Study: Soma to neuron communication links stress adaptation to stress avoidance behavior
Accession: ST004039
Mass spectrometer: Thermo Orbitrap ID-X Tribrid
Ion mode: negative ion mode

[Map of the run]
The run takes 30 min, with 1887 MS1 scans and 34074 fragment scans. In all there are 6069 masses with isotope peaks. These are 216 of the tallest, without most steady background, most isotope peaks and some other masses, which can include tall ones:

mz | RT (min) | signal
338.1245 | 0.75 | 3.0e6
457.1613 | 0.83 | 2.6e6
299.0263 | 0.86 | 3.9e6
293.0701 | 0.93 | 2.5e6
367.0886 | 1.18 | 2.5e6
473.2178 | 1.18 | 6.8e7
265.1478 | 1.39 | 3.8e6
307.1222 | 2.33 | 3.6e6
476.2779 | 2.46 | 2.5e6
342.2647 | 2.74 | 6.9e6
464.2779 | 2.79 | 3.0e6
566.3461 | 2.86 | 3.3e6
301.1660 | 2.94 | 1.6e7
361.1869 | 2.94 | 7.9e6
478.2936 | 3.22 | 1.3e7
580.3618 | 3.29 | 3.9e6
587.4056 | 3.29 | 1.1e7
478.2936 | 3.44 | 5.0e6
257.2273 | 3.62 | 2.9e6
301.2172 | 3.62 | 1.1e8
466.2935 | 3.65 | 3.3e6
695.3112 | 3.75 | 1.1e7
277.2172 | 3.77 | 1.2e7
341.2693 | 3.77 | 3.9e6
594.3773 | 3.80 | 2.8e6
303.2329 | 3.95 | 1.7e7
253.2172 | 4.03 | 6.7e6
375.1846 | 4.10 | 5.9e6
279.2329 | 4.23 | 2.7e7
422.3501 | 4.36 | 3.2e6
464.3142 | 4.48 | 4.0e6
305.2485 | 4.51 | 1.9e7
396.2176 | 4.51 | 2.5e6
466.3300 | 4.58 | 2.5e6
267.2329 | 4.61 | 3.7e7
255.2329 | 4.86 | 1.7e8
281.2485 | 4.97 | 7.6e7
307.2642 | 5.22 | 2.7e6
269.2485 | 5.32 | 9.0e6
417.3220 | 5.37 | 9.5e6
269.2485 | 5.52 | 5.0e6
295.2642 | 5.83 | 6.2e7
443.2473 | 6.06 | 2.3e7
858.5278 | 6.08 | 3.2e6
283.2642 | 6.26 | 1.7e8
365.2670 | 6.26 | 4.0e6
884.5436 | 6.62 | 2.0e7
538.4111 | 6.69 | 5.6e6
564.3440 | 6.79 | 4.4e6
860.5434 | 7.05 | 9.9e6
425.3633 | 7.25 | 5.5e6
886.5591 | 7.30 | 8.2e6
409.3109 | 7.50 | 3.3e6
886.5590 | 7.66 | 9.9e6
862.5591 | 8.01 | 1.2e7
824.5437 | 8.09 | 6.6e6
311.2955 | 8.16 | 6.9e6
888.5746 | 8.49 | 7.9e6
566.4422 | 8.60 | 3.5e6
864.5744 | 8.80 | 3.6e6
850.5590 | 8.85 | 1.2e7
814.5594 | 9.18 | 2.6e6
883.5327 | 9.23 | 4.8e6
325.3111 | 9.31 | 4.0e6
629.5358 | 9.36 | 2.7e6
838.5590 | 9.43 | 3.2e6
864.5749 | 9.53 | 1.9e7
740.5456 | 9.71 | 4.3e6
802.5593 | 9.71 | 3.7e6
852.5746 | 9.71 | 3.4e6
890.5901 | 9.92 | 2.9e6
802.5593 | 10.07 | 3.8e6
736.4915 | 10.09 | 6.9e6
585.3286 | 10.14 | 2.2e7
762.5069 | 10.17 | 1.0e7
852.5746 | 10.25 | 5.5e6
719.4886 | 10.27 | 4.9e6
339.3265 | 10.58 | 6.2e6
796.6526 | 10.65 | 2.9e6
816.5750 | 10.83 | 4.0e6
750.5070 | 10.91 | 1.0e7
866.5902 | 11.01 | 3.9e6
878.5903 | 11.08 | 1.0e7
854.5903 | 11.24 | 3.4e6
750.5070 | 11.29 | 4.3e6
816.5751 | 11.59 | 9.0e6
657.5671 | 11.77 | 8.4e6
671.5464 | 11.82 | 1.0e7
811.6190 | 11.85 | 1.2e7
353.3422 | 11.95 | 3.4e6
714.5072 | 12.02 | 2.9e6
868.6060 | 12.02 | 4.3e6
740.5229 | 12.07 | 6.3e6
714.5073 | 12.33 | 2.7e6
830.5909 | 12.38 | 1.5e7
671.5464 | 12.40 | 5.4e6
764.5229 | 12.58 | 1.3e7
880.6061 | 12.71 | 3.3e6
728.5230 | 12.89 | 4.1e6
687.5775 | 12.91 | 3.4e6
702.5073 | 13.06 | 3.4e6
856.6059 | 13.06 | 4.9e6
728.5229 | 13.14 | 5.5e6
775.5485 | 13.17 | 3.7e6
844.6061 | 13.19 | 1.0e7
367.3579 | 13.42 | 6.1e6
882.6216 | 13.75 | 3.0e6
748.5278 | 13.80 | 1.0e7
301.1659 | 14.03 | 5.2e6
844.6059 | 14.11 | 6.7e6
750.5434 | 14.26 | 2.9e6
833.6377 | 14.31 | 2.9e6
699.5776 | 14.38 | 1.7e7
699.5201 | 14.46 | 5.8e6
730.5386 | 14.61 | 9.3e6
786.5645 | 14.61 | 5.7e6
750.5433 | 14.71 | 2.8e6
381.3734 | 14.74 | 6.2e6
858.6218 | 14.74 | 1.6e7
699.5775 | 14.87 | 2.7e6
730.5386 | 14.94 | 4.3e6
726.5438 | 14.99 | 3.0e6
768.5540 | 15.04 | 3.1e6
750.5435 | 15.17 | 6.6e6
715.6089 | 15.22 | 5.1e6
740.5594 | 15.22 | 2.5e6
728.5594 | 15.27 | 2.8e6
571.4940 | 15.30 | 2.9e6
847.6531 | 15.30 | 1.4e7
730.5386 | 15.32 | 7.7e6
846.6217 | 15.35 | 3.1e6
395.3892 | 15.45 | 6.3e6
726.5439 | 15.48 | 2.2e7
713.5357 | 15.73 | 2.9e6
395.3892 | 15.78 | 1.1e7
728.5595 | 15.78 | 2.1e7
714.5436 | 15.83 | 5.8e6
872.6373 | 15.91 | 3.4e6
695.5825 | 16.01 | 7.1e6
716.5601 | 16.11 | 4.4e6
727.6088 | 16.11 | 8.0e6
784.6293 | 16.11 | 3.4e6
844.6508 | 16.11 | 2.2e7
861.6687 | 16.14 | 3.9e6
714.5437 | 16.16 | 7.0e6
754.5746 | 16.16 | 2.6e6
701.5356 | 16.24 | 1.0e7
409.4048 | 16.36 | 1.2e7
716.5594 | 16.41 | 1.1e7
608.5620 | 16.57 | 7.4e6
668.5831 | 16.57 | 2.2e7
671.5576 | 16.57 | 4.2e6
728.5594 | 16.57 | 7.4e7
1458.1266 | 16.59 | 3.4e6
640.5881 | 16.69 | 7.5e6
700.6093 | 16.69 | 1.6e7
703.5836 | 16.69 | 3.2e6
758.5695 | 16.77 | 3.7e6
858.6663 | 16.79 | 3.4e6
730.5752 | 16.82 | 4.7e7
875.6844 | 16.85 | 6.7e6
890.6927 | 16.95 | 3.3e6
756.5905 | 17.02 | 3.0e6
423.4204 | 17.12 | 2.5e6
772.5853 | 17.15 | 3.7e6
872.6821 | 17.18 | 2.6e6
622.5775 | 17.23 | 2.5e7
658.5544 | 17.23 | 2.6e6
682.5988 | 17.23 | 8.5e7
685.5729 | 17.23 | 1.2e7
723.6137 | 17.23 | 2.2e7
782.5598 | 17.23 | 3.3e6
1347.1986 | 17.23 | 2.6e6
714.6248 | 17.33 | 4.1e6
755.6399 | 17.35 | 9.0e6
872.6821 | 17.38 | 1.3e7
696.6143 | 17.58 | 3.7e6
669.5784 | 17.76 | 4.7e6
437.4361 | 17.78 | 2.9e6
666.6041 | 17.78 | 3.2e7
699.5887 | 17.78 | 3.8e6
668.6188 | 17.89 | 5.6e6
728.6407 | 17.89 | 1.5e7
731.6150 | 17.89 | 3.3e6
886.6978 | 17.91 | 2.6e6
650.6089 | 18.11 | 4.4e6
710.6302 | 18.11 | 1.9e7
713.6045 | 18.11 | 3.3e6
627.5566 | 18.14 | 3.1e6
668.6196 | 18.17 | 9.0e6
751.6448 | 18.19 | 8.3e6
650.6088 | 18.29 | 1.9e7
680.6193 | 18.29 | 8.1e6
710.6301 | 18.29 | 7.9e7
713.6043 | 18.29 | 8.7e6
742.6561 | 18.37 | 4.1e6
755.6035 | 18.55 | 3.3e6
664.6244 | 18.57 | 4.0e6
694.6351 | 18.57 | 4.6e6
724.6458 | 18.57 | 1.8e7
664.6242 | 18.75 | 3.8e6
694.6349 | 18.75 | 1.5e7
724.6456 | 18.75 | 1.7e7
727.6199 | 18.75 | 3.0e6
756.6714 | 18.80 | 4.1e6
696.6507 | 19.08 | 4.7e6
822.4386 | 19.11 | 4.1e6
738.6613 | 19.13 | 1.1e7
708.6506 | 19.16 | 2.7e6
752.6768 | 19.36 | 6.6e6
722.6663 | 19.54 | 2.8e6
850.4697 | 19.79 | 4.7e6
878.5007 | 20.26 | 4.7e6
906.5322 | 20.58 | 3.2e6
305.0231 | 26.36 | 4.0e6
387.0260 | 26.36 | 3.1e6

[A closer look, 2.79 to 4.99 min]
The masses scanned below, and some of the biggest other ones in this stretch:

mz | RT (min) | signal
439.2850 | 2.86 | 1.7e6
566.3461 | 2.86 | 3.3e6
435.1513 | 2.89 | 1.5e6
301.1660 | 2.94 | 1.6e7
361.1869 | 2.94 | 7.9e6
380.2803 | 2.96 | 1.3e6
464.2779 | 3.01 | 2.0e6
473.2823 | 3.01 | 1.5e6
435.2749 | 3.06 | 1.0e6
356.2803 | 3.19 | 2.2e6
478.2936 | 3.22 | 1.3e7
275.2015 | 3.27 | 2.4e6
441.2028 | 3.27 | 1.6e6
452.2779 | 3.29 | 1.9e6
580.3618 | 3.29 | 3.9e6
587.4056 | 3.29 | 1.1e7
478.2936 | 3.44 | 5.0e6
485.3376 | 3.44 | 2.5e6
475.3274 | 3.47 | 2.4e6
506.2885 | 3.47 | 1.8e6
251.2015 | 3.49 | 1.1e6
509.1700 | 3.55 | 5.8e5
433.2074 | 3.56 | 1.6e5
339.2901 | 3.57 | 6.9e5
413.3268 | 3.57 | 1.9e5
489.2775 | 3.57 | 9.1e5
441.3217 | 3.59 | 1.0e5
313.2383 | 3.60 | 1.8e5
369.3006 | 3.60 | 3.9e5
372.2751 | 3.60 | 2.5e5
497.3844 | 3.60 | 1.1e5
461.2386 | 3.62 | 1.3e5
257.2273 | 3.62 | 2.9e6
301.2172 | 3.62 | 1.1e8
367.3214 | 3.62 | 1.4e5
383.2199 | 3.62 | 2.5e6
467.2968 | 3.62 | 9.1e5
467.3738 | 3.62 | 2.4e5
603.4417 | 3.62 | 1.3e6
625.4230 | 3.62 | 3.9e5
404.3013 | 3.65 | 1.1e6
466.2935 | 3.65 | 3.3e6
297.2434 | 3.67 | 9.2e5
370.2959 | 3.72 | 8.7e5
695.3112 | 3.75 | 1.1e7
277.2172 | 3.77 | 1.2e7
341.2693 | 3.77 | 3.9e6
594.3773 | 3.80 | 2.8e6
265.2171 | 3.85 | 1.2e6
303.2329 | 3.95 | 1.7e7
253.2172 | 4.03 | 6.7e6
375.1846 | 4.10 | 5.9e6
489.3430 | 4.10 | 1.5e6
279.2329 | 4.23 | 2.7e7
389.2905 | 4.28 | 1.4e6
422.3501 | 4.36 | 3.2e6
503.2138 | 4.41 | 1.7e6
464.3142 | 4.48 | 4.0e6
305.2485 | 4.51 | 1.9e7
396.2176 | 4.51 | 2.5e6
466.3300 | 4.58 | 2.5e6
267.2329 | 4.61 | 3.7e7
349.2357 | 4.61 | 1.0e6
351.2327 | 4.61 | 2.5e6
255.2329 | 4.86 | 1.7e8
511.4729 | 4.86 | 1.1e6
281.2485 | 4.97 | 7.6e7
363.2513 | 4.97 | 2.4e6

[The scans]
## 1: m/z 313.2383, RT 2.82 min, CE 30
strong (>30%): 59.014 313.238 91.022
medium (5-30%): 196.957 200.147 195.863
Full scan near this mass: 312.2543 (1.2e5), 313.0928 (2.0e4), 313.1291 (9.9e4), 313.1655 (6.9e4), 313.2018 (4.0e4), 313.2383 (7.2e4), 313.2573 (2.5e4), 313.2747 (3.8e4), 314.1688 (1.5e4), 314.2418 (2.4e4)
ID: Ion formula probably C18H33O4-. The spectrum may be mixed.

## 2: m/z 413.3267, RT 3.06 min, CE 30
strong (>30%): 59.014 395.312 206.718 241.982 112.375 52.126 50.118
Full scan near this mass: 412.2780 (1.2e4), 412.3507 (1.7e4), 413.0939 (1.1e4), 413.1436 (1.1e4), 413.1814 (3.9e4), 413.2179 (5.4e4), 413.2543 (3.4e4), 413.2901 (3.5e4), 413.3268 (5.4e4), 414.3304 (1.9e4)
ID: Composition C24H45O5-; not identified further. Much of the strong signal is not assigned to this ion. The spectrum may be mixed.

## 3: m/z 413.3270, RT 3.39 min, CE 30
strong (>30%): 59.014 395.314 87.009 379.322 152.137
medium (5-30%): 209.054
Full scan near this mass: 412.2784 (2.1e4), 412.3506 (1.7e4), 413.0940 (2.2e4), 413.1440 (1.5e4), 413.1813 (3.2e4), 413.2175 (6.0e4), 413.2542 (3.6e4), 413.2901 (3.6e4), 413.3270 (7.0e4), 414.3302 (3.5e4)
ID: Composition C24H45O5-; not identified further. Estimated probability 0.98.
Peak assignments: 59.014: C2H3O2- | 87.009: C3H3O3-

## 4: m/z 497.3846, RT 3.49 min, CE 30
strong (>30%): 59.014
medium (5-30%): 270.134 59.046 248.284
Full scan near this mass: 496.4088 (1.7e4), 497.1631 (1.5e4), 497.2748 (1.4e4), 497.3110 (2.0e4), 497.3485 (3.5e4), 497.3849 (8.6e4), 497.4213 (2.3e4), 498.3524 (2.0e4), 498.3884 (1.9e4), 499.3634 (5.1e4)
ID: Ion formula probably C29H53O6-. This ion alone may not settle the call. Estimated probability 0.61. The spectrum may be mixed.
Peak assignments: 59.014: C2H3O2-

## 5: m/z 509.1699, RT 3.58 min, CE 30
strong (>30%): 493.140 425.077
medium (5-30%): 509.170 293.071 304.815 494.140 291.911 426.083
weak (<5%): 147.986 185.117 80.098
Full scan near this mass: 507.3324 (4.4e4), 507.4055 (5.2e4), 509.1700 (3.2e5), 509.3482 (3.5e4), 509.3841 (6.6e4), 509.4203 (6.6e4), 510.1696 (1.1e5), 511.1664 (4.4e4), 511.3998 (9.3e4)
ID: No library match. Formula candidates: C22H29N4O8S- 0.09.

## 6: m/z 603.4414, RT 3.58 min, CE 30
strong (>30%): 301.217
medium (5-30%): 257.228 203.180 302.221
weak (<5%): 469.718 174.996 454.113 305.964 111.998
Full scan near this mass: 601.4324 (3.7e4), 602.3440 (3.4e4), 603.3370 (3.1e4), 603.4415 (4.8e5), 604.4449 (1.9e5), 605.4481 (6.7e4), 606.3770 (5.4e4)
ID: Composition C40H59O4-; not identified further. Estimated probability 0.99.
Peak assignments: 203.180: C15H23- | 257.228: C19H29- | 301.217: C20H29O2-

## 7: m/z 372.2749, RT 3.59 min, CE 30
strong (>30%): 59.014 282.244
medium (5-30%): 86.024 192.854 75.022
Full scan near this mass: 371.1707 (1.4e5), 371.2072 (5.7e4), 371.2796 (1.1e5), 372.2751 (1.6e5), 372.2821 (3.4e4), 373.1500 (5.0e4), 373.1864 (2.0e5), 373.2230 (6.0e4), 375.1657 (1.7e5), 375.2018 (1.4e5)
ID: Composition C20H38NO5-; not identified further. Estimated probability 0.96.
Peak assignments: 59.014: C2H3O2- | 86.024: C3H4NO2- | 282.244: C17H32NO2- loss of C3H6O3

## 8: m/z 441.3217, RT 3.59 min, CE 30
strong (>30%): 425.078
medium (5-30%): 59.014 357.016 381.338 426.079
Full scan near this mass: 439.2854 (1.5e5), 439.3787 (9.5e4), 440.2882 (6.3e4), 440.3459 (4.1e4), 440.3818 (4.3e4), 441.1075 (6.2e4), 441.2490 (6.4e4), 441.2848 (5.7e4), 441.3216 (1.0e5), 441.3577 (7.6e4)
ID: Ion formula probably C25H45O6-. This ion alone may not settle the call. Much of the strong signal is not assigned to this ion. The spectrum may be mixed.

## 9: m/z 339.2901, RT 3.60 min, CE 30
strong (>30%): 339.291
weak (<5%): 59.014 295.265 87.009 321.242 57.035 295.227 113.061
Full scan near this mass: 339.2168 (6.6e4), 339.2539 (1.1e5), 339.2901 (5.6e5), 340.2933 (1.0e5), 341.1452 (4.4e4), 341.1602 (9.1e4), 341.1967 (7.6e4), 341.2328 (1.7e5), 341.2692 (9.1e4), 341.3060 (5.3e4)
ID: Composition C21H39O3-; not identified further. Estimated probability 0.99.
Peak assignments: 57.035: C3H5O- | 59.014: C2H3O2- | 87.009: C3H3O3- | 113.061: C6H9O2- | 295.227: C18H31O3- loss of C3H8 | 295.265: C19H35O2- loss of C2H4O | 339.291: precursor

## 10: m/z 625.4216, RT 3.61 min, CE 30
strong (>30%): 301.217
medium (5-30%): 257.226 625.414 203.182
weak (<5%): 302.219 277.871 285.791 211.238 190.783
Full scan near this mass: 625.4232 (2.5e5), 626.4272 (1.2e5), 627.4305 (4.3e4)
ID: Composition C40H58NaO4-; not identified further. This ion alone may not settle the call. Estimated probability 0.95.
Peak assignments: 301.217: C20H29O2-

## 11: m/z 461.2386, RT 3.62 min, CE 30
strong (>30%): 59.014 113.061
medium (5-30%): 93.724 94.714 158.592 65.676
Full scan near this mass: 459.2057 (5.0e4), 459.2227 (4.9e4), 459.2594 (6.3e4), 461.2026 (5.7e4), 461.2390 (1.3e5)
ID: Composition C22H37O10-; not identified further. Estimated probability 0.93.
Peak assignments: 59.014: C2H3O2- | 113.061: C6H9O2-

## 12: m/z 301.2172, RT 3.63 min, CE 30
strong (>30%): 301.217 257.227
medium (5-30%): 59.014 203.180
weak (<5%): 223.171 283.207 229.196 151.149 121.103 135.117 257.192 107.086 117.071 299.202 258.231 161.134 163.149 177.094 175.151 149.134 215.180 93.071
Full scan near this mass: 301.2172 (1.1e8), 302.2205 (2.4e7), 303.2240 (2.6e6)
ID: [M-H]- of FA 20:5, C20H30O2. Estimated probability 0.91.
Peak assignments: 59.014: C2H3O2- | 151.149: C11H19- loss of C9H10O2 | 203.180: C15H23- loss of C5H6O2 | 223.171: C14H23O2- loss of C6H6 | 229.196: C17H25- loss of C3H4O2 | 257.227: C19H29- loss of CO2 | 283.207: C20H27O- loss of H2O | 301.217: precursor

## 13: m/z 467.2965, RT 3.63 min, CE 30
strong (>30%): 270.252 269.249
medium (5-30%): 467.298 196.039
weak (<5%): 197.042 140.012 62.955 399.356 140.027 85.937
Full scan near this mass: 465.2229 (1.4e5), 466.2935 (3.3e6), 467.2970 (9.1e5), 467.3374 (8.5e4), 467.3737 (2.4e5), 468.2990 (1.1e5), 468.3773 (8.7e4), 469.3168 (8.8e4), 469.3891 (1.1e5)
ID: Composition C22H45NO7P-; not identified further. What was isolated is the M+1 isotope of that ion.

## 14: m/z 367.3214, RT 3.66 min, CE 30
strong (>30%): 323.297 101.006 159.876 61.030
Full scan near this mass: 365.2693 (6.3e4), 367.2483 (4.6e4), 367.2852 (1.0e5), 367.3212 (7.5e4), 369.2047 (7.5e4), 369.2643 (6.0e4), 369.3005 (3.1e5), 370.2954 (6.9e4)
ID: Ion formula probably C23H43O3-. This scan alone may not settle the call. The spectrum may be mixed.

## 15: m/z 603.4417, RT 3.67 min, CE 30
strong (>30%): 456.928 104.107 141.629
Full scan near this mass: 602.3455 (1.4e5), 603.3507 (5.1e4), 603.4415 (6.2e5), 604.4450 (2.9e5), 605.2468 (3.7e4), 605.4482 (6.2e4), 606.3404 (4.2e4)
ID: Elutes with scan 12, and the two masses fit one molecule, C20H30O2, as [M-H]- there and [2M-H]- here. The ion is then C40H59O4-.

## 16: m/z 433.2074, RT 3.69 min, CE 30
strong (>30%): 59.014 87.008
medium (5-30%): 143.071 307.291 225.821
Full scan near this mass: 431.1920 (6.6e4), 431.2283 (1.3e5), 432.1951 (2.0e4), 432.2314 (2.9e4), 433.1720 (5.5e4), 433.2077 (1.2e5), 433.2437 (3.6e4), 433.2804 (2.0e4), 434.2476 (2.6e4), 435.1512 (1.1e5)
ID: Composition C20H33O10-; not identified further. Estimated probability 0.97.
Peak assignments: 59.014: C2H3O2- | 87.008: C3H3O3- | 143.071: C7H11O3-

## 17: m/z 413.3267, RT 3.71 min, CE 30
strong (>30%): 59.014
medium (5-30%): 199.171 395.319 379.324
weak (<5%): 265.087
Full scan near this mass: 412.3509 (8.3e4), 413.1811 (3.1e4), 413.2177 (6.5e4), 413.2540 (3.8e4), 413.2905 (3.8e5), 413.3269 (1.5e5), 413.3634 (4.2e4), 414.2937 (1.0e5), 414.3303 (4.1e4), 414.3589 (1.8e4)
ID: Composition C24H45O5-; not identified further. Estimated probability 0.99.
Peak assignments: 59.014: C2H3O2- | 199.171: C12H23O2-

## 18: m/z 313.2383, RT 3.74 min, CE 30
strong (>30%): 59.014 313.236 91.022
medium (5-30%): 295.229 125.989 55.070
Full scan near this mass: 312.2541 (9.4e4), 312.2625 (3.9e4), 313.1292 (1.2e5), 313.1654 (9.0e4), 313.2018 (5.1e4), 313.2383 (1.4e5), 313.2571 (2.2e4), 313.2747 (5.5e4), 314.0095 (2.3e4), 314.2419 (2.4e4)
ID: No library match. Formula: undetermined. The spectrum may be mixed.

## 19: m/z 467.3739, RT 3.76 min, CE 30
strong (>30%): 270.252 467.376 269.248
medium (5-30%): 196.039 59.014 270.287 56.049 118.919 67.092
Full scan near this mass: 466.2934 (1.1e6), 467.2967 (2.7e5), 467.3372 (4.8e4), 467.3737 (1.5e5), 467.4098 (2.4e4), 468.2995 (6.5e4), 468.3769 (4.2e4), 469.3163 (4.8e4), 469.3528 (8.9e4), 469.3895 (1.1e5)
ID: Ion formula probably C28H51O5-. This scan alone may not settle the call. The spectrum may be mixed.

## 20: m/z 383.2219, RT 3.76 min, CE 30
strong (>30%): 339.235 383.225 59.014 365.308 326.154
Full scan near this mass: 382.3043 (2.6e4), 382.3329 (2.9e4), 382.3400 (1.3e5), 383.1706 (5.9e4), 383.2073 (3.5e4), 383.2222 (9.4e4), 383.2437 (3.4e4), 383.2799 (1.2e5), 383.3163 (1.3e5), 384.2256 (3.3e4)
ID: Comes out with scan 12, and together they fit one molecule, C20H30O2, as [M-H]- there and [M-H+CH3COONa]- here. Going by this scan only: Ion formula probably C24H31O4-. This scan alone may not settle the call. The spectrum may be mixed.

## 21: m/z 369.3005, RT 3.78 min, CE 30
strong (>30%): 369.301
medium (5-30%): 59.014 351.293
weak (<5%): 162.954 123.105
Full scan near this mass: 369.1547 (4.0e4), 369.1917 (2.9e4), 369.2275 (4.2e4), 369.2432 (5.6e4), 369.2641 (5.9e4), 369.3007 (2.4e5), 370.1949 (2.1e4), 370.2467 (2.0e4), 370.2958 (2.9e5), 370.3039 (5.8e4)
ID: Composition C22H41O4-; not identified further.

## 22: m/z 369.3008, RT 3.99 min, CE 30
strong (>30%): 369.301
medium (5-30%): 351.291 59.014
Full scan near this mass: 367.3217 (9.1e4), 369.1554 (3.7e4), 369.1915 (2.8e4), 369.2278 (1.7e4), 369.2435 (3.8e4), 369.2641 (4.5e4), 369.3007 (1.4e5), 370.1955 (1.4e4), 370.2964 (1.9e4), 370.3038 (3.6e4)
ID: Composition C22H41O4-; not identified further. Estimated probability 0.99.
Peak assignments: 59.014: C2H3O2- | 351.291: C22H39O3- loss of H2O | 369.301: precursor
Structure candidates for C22H42O4 [M-H]-, most likely first: 0.18 Docosanedioate, O=C(O)CCCCCCCCCCCCCCCCCCCCC(=O)O | 0.82 none of these

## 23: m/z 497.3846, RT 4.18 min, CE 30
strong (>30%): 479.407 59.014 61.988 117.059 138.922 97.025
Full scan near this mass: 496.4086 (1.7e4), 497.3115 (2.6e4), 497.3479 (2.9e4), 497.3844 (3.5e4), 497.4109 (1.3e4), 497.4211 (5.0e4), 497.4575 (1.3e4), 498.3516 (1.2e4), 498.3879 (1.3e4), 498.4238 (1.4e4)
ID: Ion formula probably C29H53O6-. This ion alone may not settle the call. Much of the strong signal is not assigned to this ion. The spectrum may be mixed.

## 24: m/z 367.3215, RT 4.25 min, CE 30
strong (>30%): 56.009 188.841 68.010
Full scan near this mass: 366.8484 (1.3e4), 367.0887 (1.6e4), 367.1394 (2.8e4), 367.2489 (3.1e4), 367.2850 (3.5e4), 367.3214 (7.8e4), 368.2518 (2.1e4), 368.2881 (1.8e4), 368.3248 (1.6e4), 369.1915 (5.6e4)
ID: Ion formula probably C23H43O3-. This scan alone may not settle the call. The spectrum may be mixed.

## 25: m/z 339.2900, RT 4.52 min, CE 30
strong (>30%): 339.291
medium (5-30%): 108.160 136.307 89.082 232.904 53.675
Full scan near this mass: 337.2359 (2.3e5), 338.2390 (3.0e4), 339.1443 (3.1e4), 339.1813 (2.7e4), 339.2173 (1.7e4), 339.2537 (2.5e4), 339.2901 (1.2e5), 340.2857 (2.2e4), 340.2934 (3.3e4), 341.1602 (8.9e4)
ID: Ion formula probably C21H39O3-. This scan alone may not settle the call.

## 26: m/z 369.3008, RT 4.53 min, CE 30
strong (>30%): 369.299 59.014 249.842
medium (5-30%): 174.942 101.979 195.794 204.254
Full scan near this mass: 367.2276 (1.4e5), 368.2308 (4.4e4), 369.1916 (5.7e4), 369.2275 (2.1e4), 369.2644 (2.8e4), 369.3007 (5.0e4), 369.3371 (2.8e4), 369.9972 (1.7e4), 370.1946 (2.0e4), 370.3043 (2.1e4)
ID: Ion formula probably C22H41O4-. The spectrum may be mixed.

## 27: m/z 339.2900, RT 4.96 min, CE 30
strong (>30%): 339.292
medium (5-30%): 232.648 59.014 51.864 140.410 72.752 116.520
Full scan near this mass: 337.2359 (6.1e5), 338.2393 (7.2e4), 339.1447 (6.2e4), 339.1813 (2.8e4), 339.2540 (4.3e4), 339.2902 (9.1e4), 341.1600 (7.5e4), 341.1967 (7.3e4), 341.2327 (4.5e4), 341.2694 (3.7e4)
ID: Ion formula probably C21H39O3-. This scan alone may not settle the call. The spectrum may be mixed.

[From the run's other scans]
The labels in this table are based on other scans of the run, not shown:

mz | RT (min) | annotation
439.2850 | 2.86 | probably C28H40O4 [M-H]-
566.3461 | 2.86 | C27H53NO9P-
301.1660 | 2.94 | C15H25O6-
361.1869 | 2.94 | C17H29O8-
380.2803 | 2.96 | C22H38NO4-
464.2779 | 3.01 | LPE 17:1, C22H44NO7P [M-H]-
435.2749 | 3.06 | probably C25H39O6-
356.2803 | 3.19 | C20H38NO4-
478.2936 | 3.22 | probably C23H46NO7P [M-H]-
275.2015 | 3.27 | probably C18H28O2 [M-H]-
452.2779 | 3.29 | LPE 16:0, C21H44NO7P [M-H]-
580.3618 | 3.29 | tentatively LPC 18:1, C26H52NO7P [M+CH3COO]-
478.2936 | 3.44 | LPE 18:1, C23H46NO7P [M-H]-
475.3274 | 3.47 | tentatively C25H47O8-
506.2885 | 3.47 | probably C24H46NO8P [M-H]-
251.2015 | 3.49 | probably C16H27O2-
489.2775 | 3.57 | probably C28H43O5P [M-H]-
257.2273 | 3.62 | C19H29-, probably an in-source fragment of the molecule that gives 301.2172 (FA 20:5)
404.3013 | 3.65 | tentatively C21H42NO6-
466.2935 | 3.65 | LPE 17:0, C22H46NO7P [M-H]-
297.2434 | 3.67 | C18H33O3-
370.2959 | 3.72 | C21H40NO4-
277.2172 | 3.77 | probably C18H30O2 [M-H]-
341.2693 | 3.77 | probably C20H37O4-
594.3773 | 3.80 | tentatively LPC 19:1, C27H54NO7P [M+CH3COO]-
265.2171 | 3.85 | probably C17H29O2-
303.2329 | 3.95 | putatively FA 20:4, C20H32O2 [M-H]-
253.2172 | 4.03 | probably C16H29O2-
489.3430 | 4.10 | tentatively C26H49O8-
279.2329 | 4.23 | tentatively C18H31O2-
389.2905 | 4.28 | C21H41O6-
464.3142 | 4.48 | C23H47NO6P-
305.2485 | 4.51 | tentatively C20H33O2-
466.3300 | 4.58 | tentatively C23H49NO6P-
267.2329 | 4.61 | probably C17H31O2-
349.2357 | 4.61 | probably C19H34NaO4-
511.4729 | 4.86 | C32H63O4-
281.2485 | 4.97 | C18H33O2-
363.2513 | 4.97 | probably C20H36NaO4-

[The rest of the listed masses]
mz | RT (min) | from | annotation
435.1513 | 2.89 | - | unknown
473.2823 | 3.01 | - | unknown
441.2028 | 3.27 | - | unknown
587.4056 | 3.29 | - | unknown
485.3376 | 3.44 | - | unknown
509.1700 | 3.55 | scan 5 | unknown
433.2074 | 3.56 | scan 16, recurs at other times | C20H33O10- (perhaps background, or a peak's tail)
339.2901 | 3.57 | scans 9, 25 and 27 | C21H39O3-
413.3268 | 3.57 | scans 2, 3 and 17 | probably C24H45O5- (the spectrum may be mixed)
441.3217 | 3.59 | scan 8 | tentatively C25H45O6- (the spectrum may be mixed)
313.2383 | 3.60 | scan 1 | tentatively C18H33O4- (the spectrum may be mixed)
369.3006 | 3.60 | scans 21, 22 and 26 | probably C22H41O4-
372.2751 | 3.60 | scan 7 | C20H38NO5-
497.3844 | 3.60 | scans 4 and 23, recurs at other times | tentatively C29H53O6- (the spectrum may be mixed) (perhaps background, or a peak's tail)
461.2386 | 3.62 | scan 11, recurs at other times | C22H37O10- (perhaps background, or a peak's tail)
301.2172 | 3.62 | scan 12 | FA 20:5, C20H30O2 [M-H]-
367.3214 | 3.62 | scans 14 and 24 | tentatively C23H43O3- (the spectrum may be mixed)
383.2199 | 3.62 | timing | probably [M-H+CH3COONa]- of the molecule that gives 301.2172 (FA 20:5)
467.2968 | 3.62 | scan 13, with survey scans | probably an isotope peak of 466.2935
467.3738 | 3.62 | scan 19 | tentatively C28H51O5- (the spectrum may be mixed)
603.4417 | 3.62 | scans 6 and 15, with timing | probably [2M-H]- of the molecule that gives 301.2172 (FA 20:5)
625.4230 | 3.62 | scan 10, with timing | probably [2M+Na-2H]- of the molecule that gives 301.2172 (FA 20:5)
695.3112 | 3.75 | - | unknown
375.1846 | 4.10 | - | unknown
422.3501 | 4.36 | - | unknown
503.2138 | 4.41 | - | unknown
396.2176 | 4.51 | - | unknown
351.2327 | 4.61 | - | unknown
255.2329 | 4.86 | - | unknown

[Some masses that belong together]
- At 3.62 min, 5 masses probably come from one molecule, FA 20:5 (C20H30O2): 301.2172 [M-H]-, 383.2199 [M-H+CH3COONa]-, 603.4417 [2M-H]-, 625.4230 [2M+Na-2H]- and 257.2273 fragment.